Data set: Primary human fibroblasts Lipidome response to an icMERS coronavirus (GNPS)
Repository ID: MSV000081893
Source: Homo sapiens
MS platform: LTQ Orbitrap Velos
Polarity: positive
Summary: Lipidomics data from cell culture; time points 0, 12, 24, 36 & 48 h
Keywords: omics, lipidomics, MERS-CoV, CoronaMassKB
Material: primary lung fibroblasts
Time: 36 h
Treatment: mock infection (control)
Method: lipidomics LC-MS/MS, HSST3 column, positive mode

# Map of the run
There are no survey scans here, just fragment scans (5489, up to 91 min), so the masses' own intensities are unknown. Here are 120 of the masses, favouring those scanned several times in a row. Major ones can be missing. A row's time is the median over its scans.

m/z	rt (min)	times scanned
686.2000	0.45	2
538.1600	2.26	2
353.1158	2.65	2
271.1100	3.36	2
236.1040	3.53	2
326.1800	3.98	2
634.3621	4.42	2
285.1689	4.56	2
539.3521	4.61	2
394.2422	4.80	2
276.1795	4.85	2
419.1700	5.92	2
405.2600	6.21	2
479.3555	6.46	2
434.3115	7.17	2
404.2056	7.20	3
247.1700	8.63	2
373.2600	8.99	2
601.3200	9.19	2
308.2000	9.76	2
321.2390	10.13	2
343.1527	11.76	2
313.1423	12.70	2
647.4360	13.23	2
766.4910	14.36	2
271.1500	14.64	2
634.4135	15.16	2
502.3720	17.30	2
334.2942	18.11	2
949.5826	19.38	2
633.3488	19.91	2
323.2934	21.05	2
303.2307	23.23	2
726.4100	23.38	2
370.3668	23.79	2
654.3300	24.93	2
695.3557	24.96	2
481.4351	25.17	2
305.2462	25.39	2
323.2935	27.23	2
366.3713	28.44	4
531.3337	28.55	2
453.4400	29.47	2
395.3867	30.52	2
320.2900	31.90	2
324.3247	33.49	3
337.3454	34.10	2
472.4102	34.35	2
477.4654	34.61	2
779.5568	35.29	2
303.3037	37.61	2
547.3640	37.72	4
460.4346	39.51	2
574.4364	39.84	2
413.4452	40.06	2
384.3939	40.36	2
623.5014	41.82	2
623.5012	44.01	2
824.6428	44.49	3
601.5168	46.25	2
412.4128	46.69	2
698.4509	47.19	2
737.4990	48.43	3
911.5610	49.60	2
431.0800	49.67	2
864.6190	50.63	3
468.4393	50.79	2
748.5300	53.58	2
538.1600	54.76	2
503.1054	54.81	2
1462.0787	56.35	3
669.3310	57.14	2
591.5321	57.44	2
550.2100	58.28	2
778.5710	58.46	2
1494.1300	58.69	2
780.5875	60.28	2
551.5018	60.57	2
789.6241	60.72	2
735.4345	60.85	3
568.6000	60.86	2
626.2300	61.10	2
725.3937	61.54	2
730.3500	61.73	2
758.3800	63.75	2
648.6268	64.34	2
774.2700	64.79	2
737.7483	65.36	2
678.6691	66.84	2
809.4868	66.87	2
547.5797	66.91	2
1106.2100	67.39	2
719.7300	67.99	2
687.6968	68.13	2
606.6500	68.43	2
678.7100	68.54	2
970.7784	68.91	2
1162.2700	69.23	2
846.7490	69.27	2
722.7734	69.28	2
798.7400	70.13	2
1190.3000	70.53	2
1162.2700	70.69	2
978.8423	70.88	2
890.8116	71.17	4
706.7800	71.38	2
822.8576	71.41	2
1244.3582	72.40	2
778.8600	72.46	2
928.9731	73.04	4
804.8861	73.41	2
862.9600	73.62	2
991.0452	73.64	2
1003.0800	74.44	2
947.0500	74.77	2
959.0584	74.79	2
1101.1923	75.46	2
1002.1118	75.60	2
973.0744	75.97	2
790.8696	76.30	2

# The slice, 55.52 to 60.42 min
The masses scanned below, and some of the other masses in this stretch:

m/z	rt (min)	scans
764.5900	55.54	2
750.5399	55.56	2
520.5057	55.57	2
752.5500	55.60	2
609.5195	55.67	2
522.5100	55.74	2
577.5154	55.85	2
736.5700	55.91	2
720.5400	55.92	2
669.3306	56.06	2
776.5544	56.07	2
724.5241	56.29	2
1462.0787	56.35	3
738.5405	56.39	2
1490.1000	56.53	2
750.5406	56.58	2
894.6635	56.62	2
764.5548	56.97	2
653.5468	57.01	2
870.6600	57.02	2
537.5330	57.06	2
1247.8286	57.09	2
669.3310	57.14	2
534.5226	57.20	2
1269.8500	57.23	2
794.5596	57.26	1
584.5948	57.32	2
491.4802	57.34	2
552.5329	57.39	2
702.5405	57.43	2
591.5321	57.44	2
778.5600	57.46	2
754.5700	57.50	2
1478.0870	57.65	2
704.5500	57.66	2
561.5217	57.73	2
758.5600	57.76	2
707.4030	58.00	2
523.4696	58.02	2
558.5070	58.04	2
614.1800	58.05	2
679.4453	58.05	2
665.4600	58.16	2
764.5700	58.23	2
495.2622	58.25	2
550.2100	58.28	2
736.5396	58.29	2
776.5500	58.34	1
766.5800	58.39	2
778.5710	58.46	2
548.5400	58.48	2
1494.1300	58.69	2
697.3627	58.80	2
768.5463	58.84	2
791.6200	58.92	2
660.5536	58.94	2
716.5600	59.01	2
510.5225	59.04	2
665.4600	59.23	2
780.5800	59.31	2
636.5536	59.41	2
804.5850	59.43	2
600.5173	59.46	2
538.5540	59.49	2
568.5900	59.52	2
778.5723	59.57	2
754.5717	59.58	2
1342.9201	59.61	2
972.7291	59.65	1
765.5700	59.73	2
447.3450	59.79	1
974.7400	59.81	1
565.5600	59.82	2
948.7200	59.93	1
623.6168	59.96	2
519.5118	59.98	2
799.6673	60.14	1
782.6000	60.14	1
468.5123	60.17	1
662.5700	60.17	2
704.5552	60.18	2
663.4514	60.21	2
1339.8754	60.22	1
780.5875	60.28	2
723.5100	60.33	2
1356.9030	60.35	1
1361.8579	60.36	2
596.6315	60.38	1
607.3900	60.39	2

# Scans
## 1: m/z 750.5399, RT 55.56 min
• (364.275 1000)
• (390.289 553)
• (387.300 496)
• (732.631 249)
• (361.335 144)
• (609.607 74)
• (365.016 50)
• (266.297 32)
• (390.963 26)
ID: Composition C43H77NO7P+; not identified further. This scan alone may not settle the call.
Fragment ions: 361.335 C24H43NO+•; 387.300 C22H44O3P+

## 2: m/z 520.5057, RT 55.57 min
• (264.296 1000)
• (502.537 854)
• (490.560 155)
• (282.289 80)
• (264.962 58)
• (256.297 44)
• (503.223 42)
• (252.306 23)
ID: Composition C34H66NO2+; not identified further. This scan alone may not settle the call. Much of the strong signal is not assigned to this ion.

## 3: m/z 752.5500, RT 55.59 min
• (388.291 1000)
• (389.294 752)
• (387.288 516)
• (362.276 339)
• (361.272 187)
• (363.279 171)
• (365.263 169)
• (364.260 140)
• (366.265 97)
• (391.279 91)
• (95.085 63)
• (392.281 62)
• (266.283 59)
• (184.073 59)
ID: Small ions: 95.085 C7H11+. Formula: undetermined. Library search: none.

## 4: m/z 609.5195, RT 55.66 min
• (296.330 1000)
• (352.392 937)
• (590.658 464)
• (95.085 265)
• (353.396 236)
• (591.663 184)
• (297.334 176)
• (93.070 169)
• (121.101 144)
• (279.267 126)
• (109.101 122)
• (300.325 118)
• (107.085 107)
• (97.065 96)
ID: Small ions: 121.101 C9H13+, 109.101 C8H13+, 107.085 C8H11+, 95.085 C7H11+, 93.070 C7H9+. Formula: undetermined. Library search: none.

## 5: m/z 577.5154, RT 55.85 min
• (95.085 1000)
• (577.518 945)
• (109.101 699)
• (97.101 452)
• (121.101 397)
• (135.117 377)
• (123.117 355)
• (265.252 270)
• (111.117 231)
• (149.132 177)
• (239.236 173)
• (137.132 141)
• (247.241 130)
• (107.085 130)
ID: Composition C37H69O4+; not identified further. Likely class: Glycerolipids.
Fragment ions: 95.085 C7H11+; 97.101 C7H13+; 107.085 C8H11+; 109.101 C8H13+; 111.117 C8H15+; 121.101 C9H13+; 123.117 C9H15+; 135.117 C10H15+; 137.132 C10H17+; 149.132 C11H17+; 239.236 C16H31O+; 247.241 C18H31+; 265.252 C18H33O+; 577.518 precursor

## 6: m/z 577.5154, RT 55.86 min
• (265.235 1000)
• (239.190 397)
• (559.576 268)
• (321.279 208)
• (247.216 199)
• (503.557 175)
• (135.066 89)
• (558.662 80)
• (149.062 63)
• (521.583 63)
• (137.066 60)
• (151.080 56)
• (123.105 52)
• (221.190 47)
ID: Tentative composition C37H69O4+.

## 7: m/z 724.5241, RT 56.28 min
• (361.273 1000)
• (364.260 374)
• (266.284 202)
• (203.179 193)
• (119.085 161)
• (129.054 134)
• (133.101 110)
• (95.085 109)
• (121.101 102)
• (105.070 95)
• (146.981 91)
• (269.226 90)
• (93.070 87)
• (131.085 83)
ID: Composition C41H75NO7P+; not identified further. Likely class: Glycerophospholipids.
Fragment ions: 93.070 C7H9+; 95.085 C7H11+; 105.070 C8H9+; 119.085 C9H11+; 121.101 C9H13+; 129.054 C6H9O3+; 131.085 C10H11+; 133.101 C10H13+; 203.179 C15H23+; 266.284 C18H36N+; 269.226 C20H29+; 361.273 C23H37O3+; 364.260 C18H39NO4P+

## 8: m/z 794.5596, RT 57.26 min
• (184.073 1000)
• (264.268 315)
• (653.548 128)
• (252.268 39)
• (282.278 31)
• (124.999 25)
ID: Composition C45H81NO8P+; not identified further. Likely class: Glycerophospholipids.
Fragment ions: 184.073 C5H15NO4P+; 264.268 C18H34N+; 653.548 C43H73O4+

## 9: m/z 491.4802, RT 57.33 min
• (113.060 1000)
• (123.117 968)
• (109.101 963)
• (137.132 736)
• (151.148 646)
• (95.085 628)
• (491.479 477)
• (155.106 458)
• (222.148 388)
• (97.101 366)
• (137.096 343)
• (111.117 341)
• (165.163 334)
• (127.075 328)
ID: Tentative composition C33H63O2+.
Fragment ions: 95.085 C7H11+; 97.101 C7H13+; 109.101 C8H13+; 111.117 C8H15+; 113.060 C6H9O2+; 123.117 C9H15+; 127.075 C7H11O2+; 137.096 C9H13O+; 137.132 C10H17+; 151.148 C11H19+; 155.106 C9H15O2+; 165.163 C12H21+; 491.479 precursor

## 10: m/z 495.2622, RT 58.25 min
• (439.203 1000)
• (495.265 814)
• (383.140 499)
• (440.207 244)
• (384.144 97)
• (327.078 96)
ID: Composition C30H40O4P+; not identified further. Likely class: Organic phosphoric acids and derivatives. May be an in-source fragment.
Fragment ions: 327.078 C18H16O4P+; 383.140 C22H24O4P+; 439.203 C26H32O4P+; 495.265 precursor

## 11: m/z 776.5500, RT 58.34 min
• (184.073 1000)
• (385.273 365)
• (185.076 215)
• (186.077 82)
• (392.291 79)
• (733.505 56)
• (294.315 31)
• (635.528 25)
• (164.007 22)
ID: Composition C45H79NO7P+; not identified further. Likely class: Glycerophospholipids.
Fragment ions: 184.073 C5H15NO4P+; 392.291 C20H43NO4P+

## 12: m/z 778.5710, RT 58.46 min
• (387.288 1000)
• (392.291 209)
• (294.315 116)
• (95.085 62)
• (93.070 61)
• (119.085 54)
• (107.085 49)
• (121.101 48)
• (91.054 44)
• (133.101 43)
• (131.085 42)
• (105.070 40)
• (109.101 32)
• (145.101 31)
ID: Composition C45H81NO7P+; not identified further. Likely class: Glycerophospholipids.
Fragment ions: 91.054 C7H7+; 93.070 C7H9+; 95.085 C7H11+; 107.085 C8H11+; 119.085 C9H11+; 121.101 C9H13+; 131.085 C10H11+; 133.101 C10H13+; 294.315 C20H40N+; 387.288 C25H39O3+

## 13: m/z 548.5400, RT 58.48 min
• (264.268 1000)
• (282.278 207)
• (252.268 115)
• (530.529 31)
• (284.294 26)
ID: Lipid: Cer 18:1;O2/18:0 (C36H71NO3, [M+H-H2O]+). Double-bond positions are not determined.
Fragment ions: 252.268 C17H34N+; 264.268 C18H34N+; 282.278 C18H36NO+

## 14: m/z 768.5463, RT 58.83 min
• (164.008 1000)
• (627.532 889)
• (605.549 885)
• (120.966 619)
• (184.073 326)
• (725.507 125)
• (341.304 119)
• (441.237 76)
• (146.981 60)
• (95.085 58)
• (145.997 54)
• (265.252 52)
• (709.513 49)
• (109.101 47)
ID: Composition C41H80NNaO8P+; not identified further. Likely class: Glycerophospholipids.
Fragment ions: 95.085 C7H11+; 109.101 C8H13+; 145.997 C2H6NNaO3P+; 146.981 C2H5NaO4P+; 164.008 C2H8NNaO4P+; 265.252 C18H33O+; 341.304 C21H41O3+; 441.237 C21H39NaO6P+; 627.532 C39H72NaO4+; 725.507 C39H75NaO8P+

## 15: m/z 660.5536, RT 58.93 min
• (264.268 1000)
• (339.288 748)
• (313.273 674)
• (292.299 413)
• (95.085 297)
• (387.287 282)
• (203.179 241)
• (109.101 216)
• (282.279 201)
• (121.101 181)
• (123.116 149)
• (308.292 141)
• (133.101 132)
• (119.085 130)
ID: Composition C41H74NO5+; not identified further.
Fragment ions: 95.085 C7H11+; 109.101 C8H13+; 119.085 C9H11+; 121.101 C9H13+; 123.116 C9H15+; 133.101 C10H13+; 203.179 C15H23+; 264.268 C18H34N+; 282.279 C18H36NO+; 292.299 C20H38N+; 308.292 C20H38NO+; 313.273 C19H37O3+; 339.288 C21H39O3+; 387.287 C25H39O3+

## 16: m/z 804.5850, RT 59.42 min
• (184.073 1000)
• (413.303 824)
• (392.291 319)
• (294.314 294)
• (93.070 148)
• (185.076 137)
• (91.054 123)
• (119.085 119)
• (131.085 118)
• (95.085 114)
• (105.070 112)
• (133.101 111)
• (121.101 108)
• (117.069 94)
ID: Composition C47H83NO7P+; not identified further. Likely class: Glycerophospholipids.
Fragment ions: 91.054 C7H7+; 93.070 C7H9+; 95.085 C7H11+; 105.070 C8H9+; 117.069 C9H9+; 119.085 C9H11+; 121.101 C9H13+; 131.085 C10H11+; 133.101 C10H13+; 184.073 C5H15NO4P+; 294.314 C20H40N+; 392.291 C20H43NO4P+

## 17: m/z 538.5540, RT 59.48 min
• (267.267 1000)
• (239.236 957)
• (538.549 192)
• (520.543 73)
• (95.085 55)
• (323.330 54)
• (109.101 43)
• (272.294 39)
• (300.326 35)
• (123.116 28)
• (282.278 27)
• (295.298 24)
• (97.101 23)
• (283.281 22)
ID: Composition C35H72NO2+; not identified further.
Fragment ions: 95.085 C7H11+; 109.101 C8H13+; 239.236 C16H31O+; 267.267 C18H35O+; 323.330 C22H43O+; 520.543 C35H70NO+; 538.549 precursor

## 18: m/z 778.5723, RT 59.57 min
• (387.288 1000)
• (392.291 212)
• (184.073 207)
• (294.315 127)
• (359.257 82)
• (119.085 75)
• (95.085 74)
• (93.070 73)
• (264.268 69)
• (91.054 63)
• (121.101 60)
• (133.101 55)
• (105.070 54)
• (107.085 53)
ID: Composition C45H81NO7P+; not identified further.
Fragment ions: 91.054 C7H7+; 93.070 C7H9+; 95.085 C7H11+; 105.070 C8H9+; 107.085 C8H11+; 119.085 C9H11+; 121.101 C9H13+; 133.101 C10H13+; 184.073 C5H15NO4P+; 264.268 C18H34N+; 294.315 C20H40N+; 359.257 C23H35O3+; 387.288 C25H39O3+

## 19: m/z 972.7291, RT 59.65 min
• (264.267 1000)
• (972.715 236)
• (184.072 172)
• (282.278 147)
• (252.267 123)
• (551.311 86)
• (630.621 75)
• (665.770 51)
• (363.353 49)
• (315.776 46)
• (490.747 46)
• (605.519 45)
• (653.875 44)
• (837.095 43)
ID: Likely formula C54H101NO13 ([M+H]+, ion C54H102NO13+).
Fragment ions: 252.267 C17H34N+; 264.267 C18H34N+; 282.278 C18H36NO+

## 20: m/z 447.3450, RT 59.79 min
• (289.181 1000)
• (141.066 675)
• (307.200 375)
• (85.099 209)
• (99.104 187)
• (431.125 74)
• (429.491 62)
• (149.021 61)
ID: Tentative composition C28H47O4+. This scan alone may not settle the call. Much of the strong signal is not assigned to this ion.

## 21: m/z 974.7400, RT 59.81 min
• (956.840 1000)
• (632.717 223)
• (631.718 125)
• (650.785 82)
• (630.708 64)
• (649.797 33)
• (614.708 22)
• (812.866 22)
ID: Tentative composition C54H102NO13+. What was isolated is the M+2 isotope of that ion.

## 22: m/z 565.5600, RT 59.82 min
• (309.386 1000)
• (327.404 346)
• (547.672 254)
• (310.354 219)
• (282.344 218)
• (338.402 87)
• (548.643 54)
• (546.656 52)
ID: Composition C36H73N2O2+; not identified further. This scan alone may not settle the call. Much of the strong signal is not assigned to this ion.

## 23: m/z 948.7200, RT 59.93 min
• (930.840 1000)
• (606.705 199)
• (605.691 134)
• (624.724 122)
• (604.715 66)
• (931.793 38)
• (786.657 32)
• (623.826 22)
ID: Tentative composition C52H100NO13+. What was isolated is the M+2 isotope of that ion.

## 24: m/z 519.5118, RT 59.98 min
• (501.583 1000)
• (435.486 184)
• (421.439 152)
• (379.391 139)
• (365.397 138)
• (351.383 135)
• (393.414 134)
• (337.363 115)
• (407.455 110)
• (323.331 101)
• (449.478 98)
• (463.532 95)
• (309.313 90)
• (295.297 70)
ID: Tentative composition C35H67O2+. This scan alone may not settle the call. Much of the strong signal is not assigned to this ion.

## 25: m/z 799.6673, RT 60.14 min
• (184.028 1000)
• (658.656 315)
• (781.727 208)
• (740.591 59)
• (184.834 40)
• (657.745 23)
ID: Probably SM 41:2;O2, C46H91N2O6P, as [M+H]+. This scan alone may not settle the call.
Fragment ions: 184.028 C8H9O3P+•; 740.591 C43H83NO6P+

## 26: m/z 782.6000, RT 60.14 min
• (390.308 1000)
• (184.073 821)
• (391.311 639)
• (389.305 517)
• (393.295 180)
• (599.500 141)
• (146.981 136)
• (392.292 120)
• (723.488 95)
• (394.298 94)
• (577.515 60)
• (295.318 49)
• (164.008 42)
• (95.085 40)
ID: Tentative composition C45H85NO7P+. This scan alone may not settle the call.
Fragment ions: 184.073 C5H15NO4P+; 389.305 C25H41O3+; 577.515 C37H69O4+; 599.500 C39H67O4+

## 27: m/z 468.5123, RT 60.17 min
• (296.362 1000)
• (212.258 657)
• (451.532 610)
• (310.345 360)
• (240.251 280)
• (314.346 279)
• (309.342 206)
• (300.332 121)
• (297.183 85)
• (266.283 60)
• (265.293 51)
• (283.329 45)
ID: Tentative composition C31H66NO+. This scan alone may not settle the call.

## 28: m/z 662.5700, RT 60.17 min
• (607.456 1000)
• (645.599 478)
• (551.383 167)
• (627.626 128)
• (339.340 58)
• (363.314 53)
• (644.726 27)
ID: Tentative composition C41H76NO5+. This scan alone may not settle the call. Much of the strong signal is not assigned to this ion.

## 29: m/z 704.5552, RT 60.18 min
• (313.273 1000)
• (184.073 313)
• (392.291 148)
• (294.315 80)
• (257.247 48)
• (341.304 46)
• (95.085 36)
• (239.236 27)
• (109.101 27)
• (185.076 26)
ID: [M+H]+ of PE O-34:1, C39H78NO7P.
Fragment ions: 184.073 C5H15NO4P+; 257.247 C16H33O2+; 294.315 C20H40N+; 313.273 C19H37O3+; 341.304 C21H41O3+; 392.291 C20H43NO4P+

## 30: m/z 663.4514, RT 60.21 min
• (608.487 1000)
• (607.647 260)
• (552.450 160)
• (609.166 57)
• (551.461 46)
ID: Composition C42H64O4P+; not identified further. This scan alone may not settle the call. Much of the strong signal is not assigned to this ion.

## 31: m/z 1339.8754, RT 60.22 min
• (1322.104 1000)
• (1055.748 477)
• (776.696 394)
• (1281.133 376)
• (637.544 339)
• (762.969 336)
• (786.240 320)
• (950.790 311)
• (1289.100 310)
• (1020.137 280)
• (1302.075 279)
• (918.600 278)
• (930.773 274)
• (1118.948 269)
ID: Tentative composition C68H127N2O23+. This ion alone may not settle the call. Much of the strong signal is not assigned to this ion.

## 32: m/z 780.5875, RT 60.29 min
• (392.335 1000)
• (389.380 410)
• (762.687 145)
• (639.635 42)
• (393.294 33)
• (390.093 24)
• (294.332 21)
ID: Composition C45H83NO7P+; not identified further. This scan alone may not settle the call.

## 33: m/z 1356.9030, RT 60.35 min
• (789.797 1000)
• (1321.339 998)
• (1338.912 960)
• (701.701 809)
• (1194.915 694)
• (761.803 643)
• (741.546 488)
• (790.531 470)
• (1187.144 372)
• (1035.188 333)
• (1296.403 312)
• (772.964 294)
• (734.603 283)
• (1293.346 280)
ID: Tentative composition C68H130N3O23+. This ion alone may not settle the call. Much of the strong signal is not assigned to this ion.

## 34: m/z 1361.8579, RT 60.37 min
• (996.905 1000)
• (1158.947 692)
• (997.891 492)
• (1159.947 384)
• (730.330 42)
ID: [M+Na]+ of C68H126N2O23; a weak lead is CCCCCCCCCCCCCC=CC(O)C(COC1OC(CO)C(OC2OC(CO)C(OC3OC(CO)C(O)C(O)C3NC(C)=O)C(OC3OC(CO)C(O)C(O)C3O)C2O)C(O)C1O)NC(=O)CCCCCCCCCCCCCCCCCCCCCCC or something close to it. This scan alone may not settle the call.

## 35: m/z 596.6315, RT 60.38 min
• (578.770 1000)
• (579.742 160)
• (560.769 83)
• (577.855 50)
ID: Tentative composition C39H82NO2+. This scan alone may not settle the call.

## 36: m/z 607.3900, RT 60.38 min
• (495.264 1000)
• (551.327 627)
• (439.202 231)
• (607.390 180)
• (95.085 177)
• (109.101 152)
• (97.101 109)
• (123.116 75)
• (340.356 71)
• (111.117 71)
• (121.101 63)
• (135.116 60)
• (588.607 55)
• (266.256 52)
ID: Likely formula C38H55O4P ([M+H]+, ion C38H56O4P+).
Fragment ions: 95.085 C7H11+; 97.101 C7H13+; 109.101 C8H13+; 111.117 C8H15+; 121.101 C9H13+; 123.116 C9H15+; 135.116 C10H15+; 439.202 C26H32O4P+; 495.264 C30H40O4P+; 551.327 C34H48O4P+; 607.390 precursor
Chance of each structure for C38H55O4P [M+H]+: 15% CC(C)(C)c1ccc(OP(=O)(Oc2ccc(C(C)(C)C)cc2C(C)(C)C)Oc2ccc(C(C)(C)C)cc2C(C)(C)C)cc1 (in silico); 6% (2-tert-butylphenyl) bis(2,4-ditert-butylphenyl) phosphate, CC(C)(C)c1ccc(OP(=O)(Oc2ccccc2C(C)(C)C)Oc2ccc(C(C)(C)C)cc2C(C)(C)C)c(C(C)(C)C)c1; 79% something else

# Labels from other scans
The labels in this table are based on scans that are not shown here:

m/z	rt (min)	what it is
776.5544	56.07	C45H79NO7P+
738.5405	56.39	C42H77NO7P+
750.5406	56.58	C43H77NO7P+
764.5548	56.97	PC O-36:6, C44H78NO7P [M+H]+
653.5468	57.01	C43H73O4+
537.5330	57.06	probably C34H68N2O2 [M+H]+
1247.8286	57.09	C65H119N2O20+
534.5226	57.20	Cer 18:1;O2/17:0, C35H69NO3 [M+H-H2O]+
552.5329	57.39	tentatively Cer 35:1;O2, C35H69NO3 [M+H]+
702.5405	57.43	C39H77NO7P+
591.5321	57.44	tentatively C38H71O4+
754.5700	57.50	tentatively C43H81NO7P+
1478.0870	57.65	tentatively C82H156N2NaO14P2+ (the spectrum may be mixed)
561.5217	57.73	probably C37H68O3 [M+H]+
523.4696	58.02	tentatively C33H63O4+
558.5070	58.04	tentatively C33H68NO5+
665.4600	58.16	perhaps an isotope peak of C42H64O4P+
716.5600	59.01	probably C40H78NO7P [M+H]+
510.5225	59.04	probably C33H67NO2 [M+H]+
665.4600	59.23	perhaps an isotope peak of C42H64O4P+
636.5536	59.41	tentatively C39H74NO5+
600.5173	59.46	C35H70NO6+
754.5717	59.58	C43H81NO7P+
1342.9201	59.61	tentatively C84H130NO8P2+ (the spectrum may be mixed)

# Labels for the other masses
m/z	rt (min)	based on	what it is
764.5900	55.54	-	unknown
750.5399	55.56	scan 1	probably C43H77NO7P+
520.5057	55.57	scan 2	probably C34H66NO2+ (the spectrum may be mixed)
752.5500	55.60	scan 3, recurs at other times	unknown (perhaps background, or a peak's tail)
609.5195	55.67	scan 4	unknown
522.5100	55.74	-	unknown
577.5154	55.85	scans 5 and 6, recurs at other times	C37H69O4+ (perhaps background, or a peak's tail)
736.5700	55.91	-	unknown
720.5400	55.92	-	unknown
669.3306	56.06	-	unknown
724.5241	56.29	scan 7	C41H75NO7P+
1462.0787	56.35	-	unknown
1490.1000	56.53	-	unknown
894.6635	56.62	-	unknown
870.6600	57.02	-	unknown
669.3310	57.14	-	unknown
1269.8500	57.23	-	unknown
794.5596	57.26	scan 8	C45H81NO8P+
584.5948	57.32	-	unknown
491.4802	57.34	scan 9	tentatively C33H63O2+
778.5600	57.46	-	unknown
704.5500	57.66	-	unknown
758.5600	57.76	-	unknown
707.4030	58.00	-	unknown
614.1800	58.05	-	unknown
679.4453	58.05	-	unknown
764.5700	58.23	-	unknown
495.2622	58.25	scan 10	C30H40O4P+
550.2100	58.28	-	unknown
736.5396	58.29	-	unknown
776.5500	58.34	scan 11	C45H79NO7P+
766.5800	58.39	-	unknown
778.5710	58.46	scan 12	C45H81NO7P+
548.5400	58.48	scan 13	Cer 18:1;O2/18:0, C36H71NO3 [M+H-H2O]+
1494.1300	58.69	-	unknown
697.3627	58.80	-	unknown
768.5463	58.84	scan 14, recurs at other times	C41H80NNaO8P+ (perhaps background, or a peak's tail)
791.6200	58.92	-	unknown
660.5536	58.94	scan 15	C41H74NO5+
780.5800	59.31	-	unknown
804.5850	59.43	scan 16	C47H83NO7P+
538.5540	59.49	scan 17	C35H72NO2+
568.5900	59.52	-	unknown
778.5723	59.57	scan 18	C45H81NO7P+
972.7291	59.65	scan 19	probably C54H101NO13 [M+H]+
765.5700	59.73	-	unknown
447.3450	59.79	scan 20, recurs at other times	tentatively C28H47O4+ (the spectrum may be mixed) (perhaps background, or a peak's tail)
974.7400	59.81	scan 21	perhaps an isotope peak of C54H102NO13+
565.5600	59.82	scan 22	probably C36H73N2O2+ (the spectrum may be mixed)
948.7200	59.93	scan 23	perhaps an isotope peak of C52H100NO13+
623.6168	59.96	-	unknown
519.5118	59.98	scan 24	tentatively C35H67O2+ (the spectrum may be mixed)
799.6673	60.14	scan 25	likely SM 41:2;O2, C46H91N2O6P [M+H]+
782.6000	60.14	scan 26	tentatively C45H85NO7P+
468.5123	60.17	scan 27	tentatively C31H66NO+
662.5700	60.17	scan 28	tentatively C41H76NO5+ (the spectrum may be mixed)
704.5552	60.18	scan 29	PE O-34:1, C39H78NO7P [M+H]+
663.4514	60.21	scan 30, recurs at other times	probably C42H64O4P+ (the spectrum may be mixed) (perhaps background, or a peak's tail)
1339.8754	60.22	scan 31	tentatively C68H127N2O23+ (the spectrum may be mixed)
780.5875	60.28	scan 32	probably C45H83NO7P+
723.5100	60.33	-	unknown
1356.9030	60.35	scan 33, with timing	probably [M+NH4]+ of the molecule that gives 1361.8579 (C68H126N2O23)
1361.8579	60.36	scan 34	tentatively CCCCCCCCCCCCCC=CC(O)C(COC1OC(CO)C(OC2OC(CO)C(OC3OC(CO)C(O)C(O)C3NC(C)=O)C(OC3OC(CO)C(O)C(O)C3O)C2O)C(O)C1O)NC(=O)CCCCCCCCCCCCCCCCCCCCCCC or an isomer, C68H126N2O23 [M+Na]+
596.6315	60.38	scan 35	tentatively C39H82NO2+
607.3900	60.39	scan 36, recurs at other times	probably C38H55O4P [M+H]+ (perhaps background, or a peak's tail)

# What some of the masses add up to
- At 60.36 min, 2 masses probably come from one molecule, tentatively CCCCCCCCCCCCCC=CC(O)C(COC1OC(CO)C(OC2OC(CO)C(OC3OC(CO)C(O)C(O)C3NC(C)=O)C(OC3OC(CO)C(O)C(O)C3O)C2O)C(O)C1O)NC(=O)CCCCCCCCCCCCCCCCCCCCCCC or an isomer (C68H126N2O23): 1361.8579 [M+Na]+ and 1356.9030 [M+NH4]+.